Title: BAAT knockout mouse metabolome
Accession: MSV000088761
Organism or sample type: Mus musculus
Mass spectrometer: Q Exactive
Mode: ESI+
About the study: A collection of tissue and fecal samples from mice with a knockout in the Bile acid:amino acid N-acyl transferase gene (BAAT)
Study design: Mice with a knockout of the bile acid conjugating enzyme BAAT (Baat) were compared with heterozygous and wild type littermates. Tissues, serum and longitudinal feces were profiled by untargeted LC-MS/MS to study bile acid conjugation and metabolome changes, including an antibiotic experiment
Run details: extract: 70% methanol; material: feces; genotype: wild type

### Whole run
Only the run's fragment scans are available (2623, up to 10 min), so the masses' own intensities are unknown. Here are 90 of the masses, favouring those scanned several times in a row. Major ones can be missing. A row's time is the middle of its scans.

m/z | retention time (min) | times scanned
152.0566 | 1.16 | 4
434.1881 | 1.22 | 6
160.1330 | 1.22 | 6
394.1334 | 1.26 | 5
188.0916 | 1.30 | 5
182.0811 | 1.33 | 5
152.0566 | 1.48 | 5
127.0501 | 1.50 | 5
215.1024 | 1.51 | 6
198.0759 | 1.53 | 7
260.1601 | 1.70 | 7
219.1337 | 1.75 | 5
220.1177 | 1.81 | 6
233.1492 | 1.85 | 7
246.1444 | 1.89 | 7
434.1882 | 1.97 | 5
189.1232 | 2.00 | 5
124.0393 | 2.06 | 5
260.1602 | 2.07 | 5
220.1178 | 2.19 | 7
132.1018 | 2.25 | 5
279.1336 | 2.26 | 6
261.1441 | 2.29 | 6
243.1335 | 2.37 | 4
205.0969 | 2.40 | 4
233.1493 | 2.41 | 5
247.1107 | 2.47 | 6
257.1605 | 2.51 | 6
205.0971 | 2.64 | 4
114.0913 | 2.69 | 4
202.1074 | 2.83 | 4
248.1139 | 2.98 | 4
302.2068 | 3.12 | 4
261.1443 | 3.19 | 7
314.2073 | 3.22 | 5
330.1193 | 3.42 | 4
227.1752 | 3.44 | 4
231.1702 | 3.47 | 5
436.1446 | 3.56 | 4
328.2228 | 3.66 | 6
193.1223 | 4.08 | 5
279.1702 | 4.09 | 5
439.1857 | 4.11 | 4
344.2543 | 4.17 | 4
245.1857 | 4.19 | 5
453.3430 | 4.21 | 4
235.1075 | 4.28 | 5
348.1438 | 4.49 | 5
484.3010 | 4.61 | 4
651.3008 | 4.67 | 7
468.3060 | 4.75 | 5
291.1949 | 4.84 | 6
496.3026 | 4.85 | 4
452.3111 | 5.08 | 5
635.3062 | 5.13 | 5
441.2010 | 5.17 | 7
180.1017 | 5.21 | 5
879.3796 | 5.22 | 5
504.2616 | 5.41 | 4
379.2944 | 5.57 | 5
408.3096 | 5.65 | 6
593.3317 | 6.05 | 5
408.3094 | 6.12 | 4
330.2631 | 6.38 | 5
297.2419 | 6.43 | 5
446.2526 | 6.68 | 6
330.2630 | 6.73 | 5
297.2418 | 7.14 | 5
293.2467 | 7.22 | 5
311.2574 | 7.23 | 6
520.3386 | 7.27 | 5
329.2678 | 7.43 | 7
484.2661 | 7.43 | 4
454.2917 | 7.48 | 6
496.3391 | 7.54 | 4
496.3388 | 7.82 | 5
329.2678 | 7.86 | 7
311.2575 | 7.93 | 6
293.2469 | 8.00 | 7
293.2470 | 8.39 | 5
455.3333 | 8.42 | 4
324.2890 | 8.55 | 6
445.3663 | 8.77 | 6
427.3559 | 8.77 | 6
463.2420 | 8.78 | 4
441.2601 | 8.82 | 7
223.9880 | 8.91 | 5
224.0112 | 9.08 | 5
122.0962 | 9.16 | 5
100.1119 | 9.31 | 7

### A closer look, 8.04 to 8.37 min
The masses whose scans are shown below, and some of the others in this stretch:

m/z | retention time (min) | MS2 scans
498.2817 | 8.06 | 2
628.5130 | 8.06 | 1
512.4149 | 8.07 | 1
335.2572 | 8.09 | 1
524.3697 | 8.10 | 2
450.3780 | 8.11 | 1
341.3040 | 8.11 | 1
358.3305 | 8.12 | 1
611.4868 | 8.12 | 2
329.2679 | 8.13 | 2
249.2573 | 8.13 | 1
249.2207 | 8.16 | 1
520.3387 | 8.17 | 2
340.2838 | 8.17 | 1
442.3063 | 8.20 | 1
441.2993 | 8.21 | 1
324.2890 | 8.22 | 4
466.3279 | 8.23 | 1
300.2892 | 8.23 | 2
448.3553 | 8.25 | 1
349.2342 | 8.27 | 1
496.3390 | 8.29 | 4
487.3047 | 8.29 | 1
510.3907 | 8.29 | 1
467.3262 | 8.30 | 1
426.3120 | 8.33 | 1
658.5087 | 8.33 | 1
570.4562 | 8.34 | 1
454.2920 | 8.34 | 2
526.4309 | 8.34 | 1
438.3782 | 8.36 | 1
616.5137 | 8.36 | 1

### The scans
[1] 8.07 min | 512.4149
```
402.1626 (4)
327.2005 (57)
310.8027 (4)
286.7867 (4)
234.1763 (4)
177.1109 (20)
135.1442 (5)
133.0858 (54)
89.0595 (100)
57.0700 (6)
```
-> Likely formula C26H54O8 ([M+NH4]+, ion C26H58NO8+). Confidence 0.94. Likely class: Organooxygen compounds.
Annotated peaks:
- 57.0700: C4H9+
- 89.0595: C4H9O2+
- 133.0858: C6H13O3+
- 177.1109: C8H17O4+
- 327.2005: C14H31O8+

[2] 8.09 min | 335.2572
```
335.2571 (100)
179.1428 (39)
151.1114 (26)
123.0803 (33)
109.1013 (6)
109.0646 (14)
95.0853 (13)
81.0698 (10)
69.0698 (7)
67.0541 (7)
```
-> The ion is C21H35O3+. Confidence 1.00.
Annotated peaks:
- 67.0541: C5H7+
- 69.0698: C5H9+
- 81.0698: C6H9+
- 95.0853: C7H11+
- 109.0646: C7H9O+
- 109.1013: C8H13+
- 123.0803: C8H11O+
- 151.1114: C10H15O+
- 179.1428: C12H19O+
- 335.2571: C21H35O3+ (precursor)

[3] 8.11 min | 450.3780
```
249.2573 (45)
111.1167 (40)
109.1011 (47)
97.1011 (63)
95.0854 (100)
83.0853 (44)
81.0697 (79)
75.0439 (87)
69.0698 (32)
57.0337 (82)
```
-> Likely formula C24H48O6 ([M+NH4]+, ion C24H52NO6+). Confidence 0.97.
Annotated peaks:
- 57.0337: C3H5O+
- 69.0698: C5H9+
- 75.0439: C3H7O2+
- 81.0697: C6H9+
- 83.0853: C6H11+
- 95.0854: C7H11+
- 97.1011: C7H13+
- 109.1011: C8H13+
- 111.1167: C8H15+

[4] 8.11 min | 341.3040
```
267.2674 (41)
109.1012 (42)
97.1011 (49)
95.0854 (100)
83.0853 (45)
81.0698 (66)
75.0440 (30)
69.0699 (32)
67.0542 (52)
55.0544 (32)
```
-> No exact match. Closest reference: MG 18:1 ([M+H-H2O]+ 339.2894), shifted by +2.0157 (+H2). Ion formula C21H41O3+. Probably two more hydrogens (a reduced form); the site is not known. The scaffold is a hypothesis.
Annotated peaks:
- 55.0544: C4H7+
- 67.0542: C5H7+
- 69.0699: C5H9+
- 81.0698: C6H9+
- 83.0853: C6H11+
- 95.0854: C7H11+
- 97.1011: C7H13+
- 109.1012: C8H13+
- 267.2674: C18H35O+ loss of C3H6O2

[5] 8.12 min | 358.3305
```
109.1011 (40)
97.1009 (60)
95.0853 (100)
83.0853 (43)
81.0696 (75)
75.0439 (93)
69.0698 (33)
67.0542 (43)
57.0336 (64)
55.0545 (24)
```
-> Likely formula C21H40O3 ([M+NH4]+, ion C21H44NO3+). Confidence 0.91.
Annotated peaks:
- 55.0545: C4H7+
- 57.0336: C3H5O+
- 67.0542: C5H7+
- 69.0698: C5H9+
- 75.0439: C3H7O2+
- 81.0696: C6H9+
- 83.0853: C6H11+
- 95.0853: C7H11+
- 97.1009: C7H13+
- 109.1011: C8H13+

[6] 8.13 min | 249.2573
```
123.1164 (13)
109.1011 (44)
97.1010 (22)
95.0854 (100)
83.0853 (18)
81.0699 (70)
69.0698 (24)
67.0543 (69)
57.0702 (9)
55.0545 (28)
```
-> The ion is C18H33+. Confidence 1.00.
Annotated peaks:
- 55.0545: C4H7+
- 57.0702: C4H9+
- 67.0543: C5H7+
- 69.0698: C5H9+
- 81.0699: C6H9+
- 83.0853: C6H11+
- 95.0854: C7H11+
- 97.1010: C7H13+
- 109.1011: C8H13+
- 123.1164: C9H15+

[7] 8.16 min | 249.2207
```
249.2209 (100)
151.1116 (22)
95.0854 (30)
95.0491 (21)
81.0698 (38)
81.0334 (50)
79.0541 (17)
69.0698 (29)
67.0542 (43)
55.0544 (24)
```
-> The ion is C17H29O+. Confidence 1.00.
Annotated peaks:
- 55.0544: C4H7+
- 67.0542: C5H7+
- 69.0698: C5H9+
- 79.0541: C6H7+
- 81.0334: C5H5O+
- 81.0698: C6H9+
- 95.0491: C6H7O+
- 95.0854: C7H11+
- 151.1116: C10H15O+ loss of C7H14
- 249.2209: C17H29O+ (precursor)

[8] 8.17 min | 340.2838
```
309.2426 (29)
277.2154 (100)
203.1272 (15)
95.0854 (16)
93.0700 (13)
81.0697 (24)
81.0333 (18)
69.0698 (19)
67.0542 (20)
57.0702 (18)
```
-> Tentative composition C20H38NO3+. Confidence 0.90.
Annotated peaks:
- 57.0702: C4H9+
- 67.0542: C5H7+
- 69.0698: C5H9+
- 81.0333: C5H5O+
- 81.0697: C6H9+
- 93.0700: C7H9+
- 95.0854: C7H11+
- 277.2154: C18H29O2+
- 309.2426: C19H33O3+ loss of CH5N

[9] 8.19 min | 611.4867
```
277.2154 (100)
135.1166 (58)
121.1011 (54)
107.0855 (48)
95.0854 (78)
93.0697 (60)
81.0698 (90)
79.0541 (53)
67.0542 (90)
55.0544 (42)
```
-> Tentative composition C36H67O7+. Confidence 0.77.
Chance of each structure for C36H68O8 [M+H-H2O]+:
- CCCCCC=CCC(O)C(O)CCCCCCCC(=O)OC(CCCCCCCC(=O)O)C(O)CCCCCCCCO (in silico) 7%
- CCCCCC=CCC(O)C(O)CCCCCCCC(=O)OC(CCCCCCCC(=O)O)C(O)CC(O)CCCCCC (in silico) 6%
- not listed 87%
Annotated peaks:
- 55.0544: C4H7+
- 67.0542: C5H7+
- 79.0541: C6H7+
- 81.0698: C6H9+
- 93.0697: C7H9+
- 95.0854: C7H11+
- 107.0855: C8H11+
- 121.1011: C9H13+
- 135.1166: C10H15+
- 277.2154: C18H29O2+

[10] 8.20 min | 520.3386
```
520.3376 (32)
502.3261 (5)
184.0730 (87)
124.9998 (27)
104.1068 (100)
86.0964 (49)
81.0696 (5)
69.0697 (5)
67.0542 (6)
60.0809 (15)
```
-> Fragments are those of a lysophosphatidylcholine. Mass fits LPC 18:2, C26H50NO7P, as [M+H]+. The chain is known only by its carbons and double bonds.
Annotated peaks:
- 60.0809: C3H10N+
- 67.0542: C5H7+
- 69.0697: C5H9+
- 81.0696: C6H9+
- 86.0964: C5H12N+
- 104.1068: C5H14NO+
- 124.9998: C2H6O4P+
- 184.0730: C5H15NO4P+
- 520.3376: C26H51NO7P+ (precursor)

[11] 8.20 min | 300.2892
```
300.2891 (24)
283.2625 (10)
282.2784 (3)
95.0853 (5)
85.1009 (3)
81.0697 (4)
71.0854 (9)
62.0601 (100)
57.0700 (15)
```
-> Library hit: Palmitoylethanolamide; C18H37NO2; [M+H]+; CCCCCCCCCCCCCCCC(=O)NCCO. Lipid shorthand: NAE 16:0. Chain isomers are possible.
Annotated peaks:
- 57.0700: C4H9+
- 62.0601: C2H8NO+
- 71.0854: C5H11+
- 81.0697: C6H9+
- 85.1009: C6H13+
- 95.0853: C7H11+
- 282.2784: C18H36NO+ loss of H2O
- 283.2625: C18H35O2+ loss of NH3
- 300.2891: C18H38NO2+ (precursor)

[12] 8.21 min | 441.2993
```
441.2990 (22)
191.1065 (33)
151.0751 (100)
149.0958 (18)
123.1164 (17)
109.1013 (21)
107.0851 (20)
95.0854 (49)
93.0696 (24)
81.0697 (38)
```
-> Tentative composition C28H41O4+. Confidence 0.69.
Annotated peaks:
- 81.0697: C6H9+
- 93.0696: C7H9+
- 95.0854: C7H11+
- 107.0851: C8H11+
- 109.1013: C8H13+
- 123.1164: C9H15+
- 149.0958: C10H13O+
- 151.0751: C9H11O2+
- 191.1065: C12H15O2+
- 441.2990: C28H41O4+ (precursor)

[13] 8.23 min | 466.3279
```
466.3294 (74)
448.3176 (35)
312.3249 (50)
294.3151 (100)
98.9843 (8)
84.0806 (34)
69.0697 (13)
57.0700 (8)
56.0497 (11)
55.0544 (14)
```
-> Likely formula C23H48NO6P ([M+H]+, ion C23H49NO6P+). Confidence 0.96.
Annotated peaks:
- 55.0544: C4H7+
- 56.0497: C3H6N+
- 57.0700: C4H9+
- 69.0697: C5H9+
- 84.0806: C5H10N+
- 98.9843: H4O4P+
- 294.3151: C20H40N+
- 312.3249: C20H42NO+
- 448.3176: C23H47NO5P+ loss of H2O
- 466.3294: C23H49NO6P+ (precursor)

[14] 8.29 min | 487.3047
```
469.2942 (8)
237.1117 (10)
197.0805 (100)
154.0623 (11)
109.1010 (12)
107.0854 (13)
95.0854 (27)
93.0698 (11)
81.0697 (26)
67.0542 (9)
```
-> The ion is C29H43O6+. Confidence 1.00. Likely class: Prenol lipids.
Annotated peaks:
- 67.0542: C5H7+
- 81.0697: C6H9+
- 93.0698: C7H9+
- 95.0854: C7H11+
- 107.0854: C8H11+
- 109.1010: C8H13+
- 154.0623: C8H10O3+•
- 197.0805: C10H13O4+
- 237.1117: C13H17O4+
- 469.2942: C29H41O5+ loss of H2O

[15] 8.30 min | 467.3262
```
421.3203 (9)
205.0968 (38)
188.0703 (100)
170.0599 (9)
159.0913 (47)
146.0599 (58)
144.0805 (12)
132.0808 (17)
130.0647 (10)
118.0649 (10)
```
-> Likely formula C29H42N2O3 ([M+H]+, ion C29H43N2O3+). Confidence 0.98. Likely class: Carboxylic acids and derivatives.
Annotated peaks:
- 118.0649: C8H8N+
- 130.0647: C9H8N+
- 132.0808: C9H10N+
- 144.0805: C10H10N+
- 146.0599: C9H8NO+
- 159.0913: C10H11N2+
- 170.0599: C11H8NO+
- 188.0703: C11H10NO2+
- 205.0968: C11H13N2O2+
- 421.3203: C28H41N2O+ loss of CH2O2

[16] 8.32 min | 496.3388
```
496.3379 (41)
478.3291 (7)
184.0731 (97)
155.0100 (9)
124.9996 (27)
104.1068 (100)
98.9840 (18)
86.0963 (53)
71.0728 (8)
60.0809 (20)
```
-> [M+H]+ of LPC 16:0, C24H50NO7P (rule-based lipid annotation).
Annotated peaks:
- 60.0809: C3H10N+
- 86.0963: C5H12N+
- 98.9840: H4O4P+
- 104.1068: C5H14NO+
- 124.9996: C2H6O4P+
- 155.0100: C3H8O5P+
- 184.0731: C5H15NO4P+
- 478.3291: C24H49NO6P+ loss of H2O
- 496.3379: C24H51NO7P+ (precursor)

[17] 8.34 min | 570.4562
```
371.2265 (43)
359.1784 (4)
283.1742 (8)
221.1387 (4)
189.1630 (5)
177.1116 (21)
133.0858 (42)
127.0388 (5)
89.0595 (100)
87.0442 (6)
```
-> Likely formula C29H60O9 ([M+NH4]+, ion C29H64NO9+). Confidence 0.95.
Chance of each structure for C29H60O9 [M+NH4]+:
- CCCCCCCCCCCC(C)OCCOCCOCCOCCOCCOCCOCCOCCO 26%
- CCCCCCCCCCCCCOCCOCCOCCOCCOCCOCCOCCOCCO 14%
- CCCCCCCCCCC(CC)OCCOCCOCCOCCOCCOCCOCCOCCO (in silico) 4%
- CCCCCCC(CCCCCC)OCCOCCOCCOCCOCCOCCOCCOCCO (in silico) 3%
- not listed 53%
Annotated peaks:
- 87.0442: C4H7O2+
- 89.0595: C4H9O2+
- 127.0388: C6H7O3+
- 133.0858: C6H13O3+
- 177.1116: C8H17O4+
- 189.1630: C14H21+
- 221.1387: C10H21O5+
- 283.1742: C12H27O7+
- 371.2265: C16H35O9+

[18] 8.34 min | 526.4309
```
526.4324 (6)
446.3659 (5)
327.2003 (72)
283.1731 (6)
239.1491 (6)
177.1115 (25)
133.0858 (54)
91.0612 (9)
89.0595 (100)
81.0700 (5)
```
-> Likely formula C27H56O8 ([M+NH4]+, ion C27H60NO8+). Confidence 0.96.
Chance of each structure for C27H56O8 [M+NH4]+:
- CCCCCCCCCCCCCOCCOCCOCCOCCOCCOCCOCCO 19%
- CCCCCCCCCCCC(C)OCCOCCOCCOCCOCCOCCOCCO (in silico) 10%
- not listed 71%
Annotated peaks:
- 81.0700: C6H9+
- 239.1491: C10H23O6+
- 327.2003: C14H31O8+
- 526.4324: C27H60NO8+ (precursor)

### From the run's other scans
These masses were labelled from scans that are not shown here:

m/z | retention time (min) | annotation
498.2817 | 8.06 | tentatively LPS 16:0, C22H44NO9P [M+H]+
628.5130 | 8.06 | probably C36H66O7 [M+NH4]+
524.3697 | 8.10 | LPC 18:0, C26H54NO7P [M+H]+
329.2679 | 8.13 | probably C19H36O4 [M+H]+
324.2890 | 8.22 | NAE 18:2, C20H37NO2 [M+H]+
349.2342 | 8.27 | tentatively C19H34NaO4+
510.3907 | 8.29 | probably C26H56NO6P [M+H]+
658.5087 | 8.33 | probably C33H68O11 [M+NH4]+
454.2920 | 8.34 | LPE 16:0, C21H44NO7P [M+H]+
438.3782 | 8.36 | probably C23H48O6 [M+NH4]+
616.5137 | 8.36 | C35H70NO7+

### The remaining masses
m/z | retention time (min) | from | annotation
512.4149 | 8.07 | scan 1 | probably C26H54O8 [M+NH4]+
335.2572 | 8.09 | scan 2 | C21H35O3+
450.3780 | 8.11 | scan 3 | probably C24H48O6 [M+NH4]+
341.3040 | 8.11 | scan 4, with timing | probably [M+H]+ of the molecule that gives 358.3305 (C21H40O3)
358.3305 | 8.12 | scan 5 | probably C21H40O3 [M+NH4]+
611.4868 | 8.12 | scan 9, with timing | probably [M+H]+ of the molecule that gives 628.5130 (C36H66O7)
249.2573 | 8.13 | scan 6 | C18H33+
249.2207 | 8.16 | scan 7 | C17H29O+
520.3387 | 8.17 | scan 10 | LPC 18:2, C26H50NO7P [M+H]+
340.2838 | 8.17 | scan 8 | tentatively C20H38NO3+
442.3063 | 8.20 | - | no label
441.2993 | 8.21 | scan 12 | tentatively C28H41O4+
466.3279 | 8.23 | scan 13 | probably C23H48NO6P [M+H]+
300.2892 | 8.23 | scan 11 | putatively Palmitoylethanolamide or an isomer, C18H37NO2 [M+H]+
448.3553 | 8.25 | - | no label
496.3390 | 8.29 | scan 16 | LPC 16:0, C24H50NO7P [M+H]+
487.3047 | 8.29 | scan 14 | C29H43O6+
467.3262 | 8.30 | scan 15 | probably C29H42N2O3 [M+H]+
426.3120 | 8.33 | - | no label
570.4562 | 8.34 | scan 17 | probably C29H60O9 [M+NH4]+
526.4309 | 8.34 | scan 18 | probably C27H56O8 [M+NH4]+

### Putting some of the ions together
- At 8.06 min, 2 masses probably come from one molecule, C36H66O7: 628.5130 [M+NH4]+ and 611.4868 [M+H]+.
- At 8.12 min, 2 masses probably come from one molecule, C21H40O3: 358.3305 [M+NH4]+ and 341.3040 [M+H]+.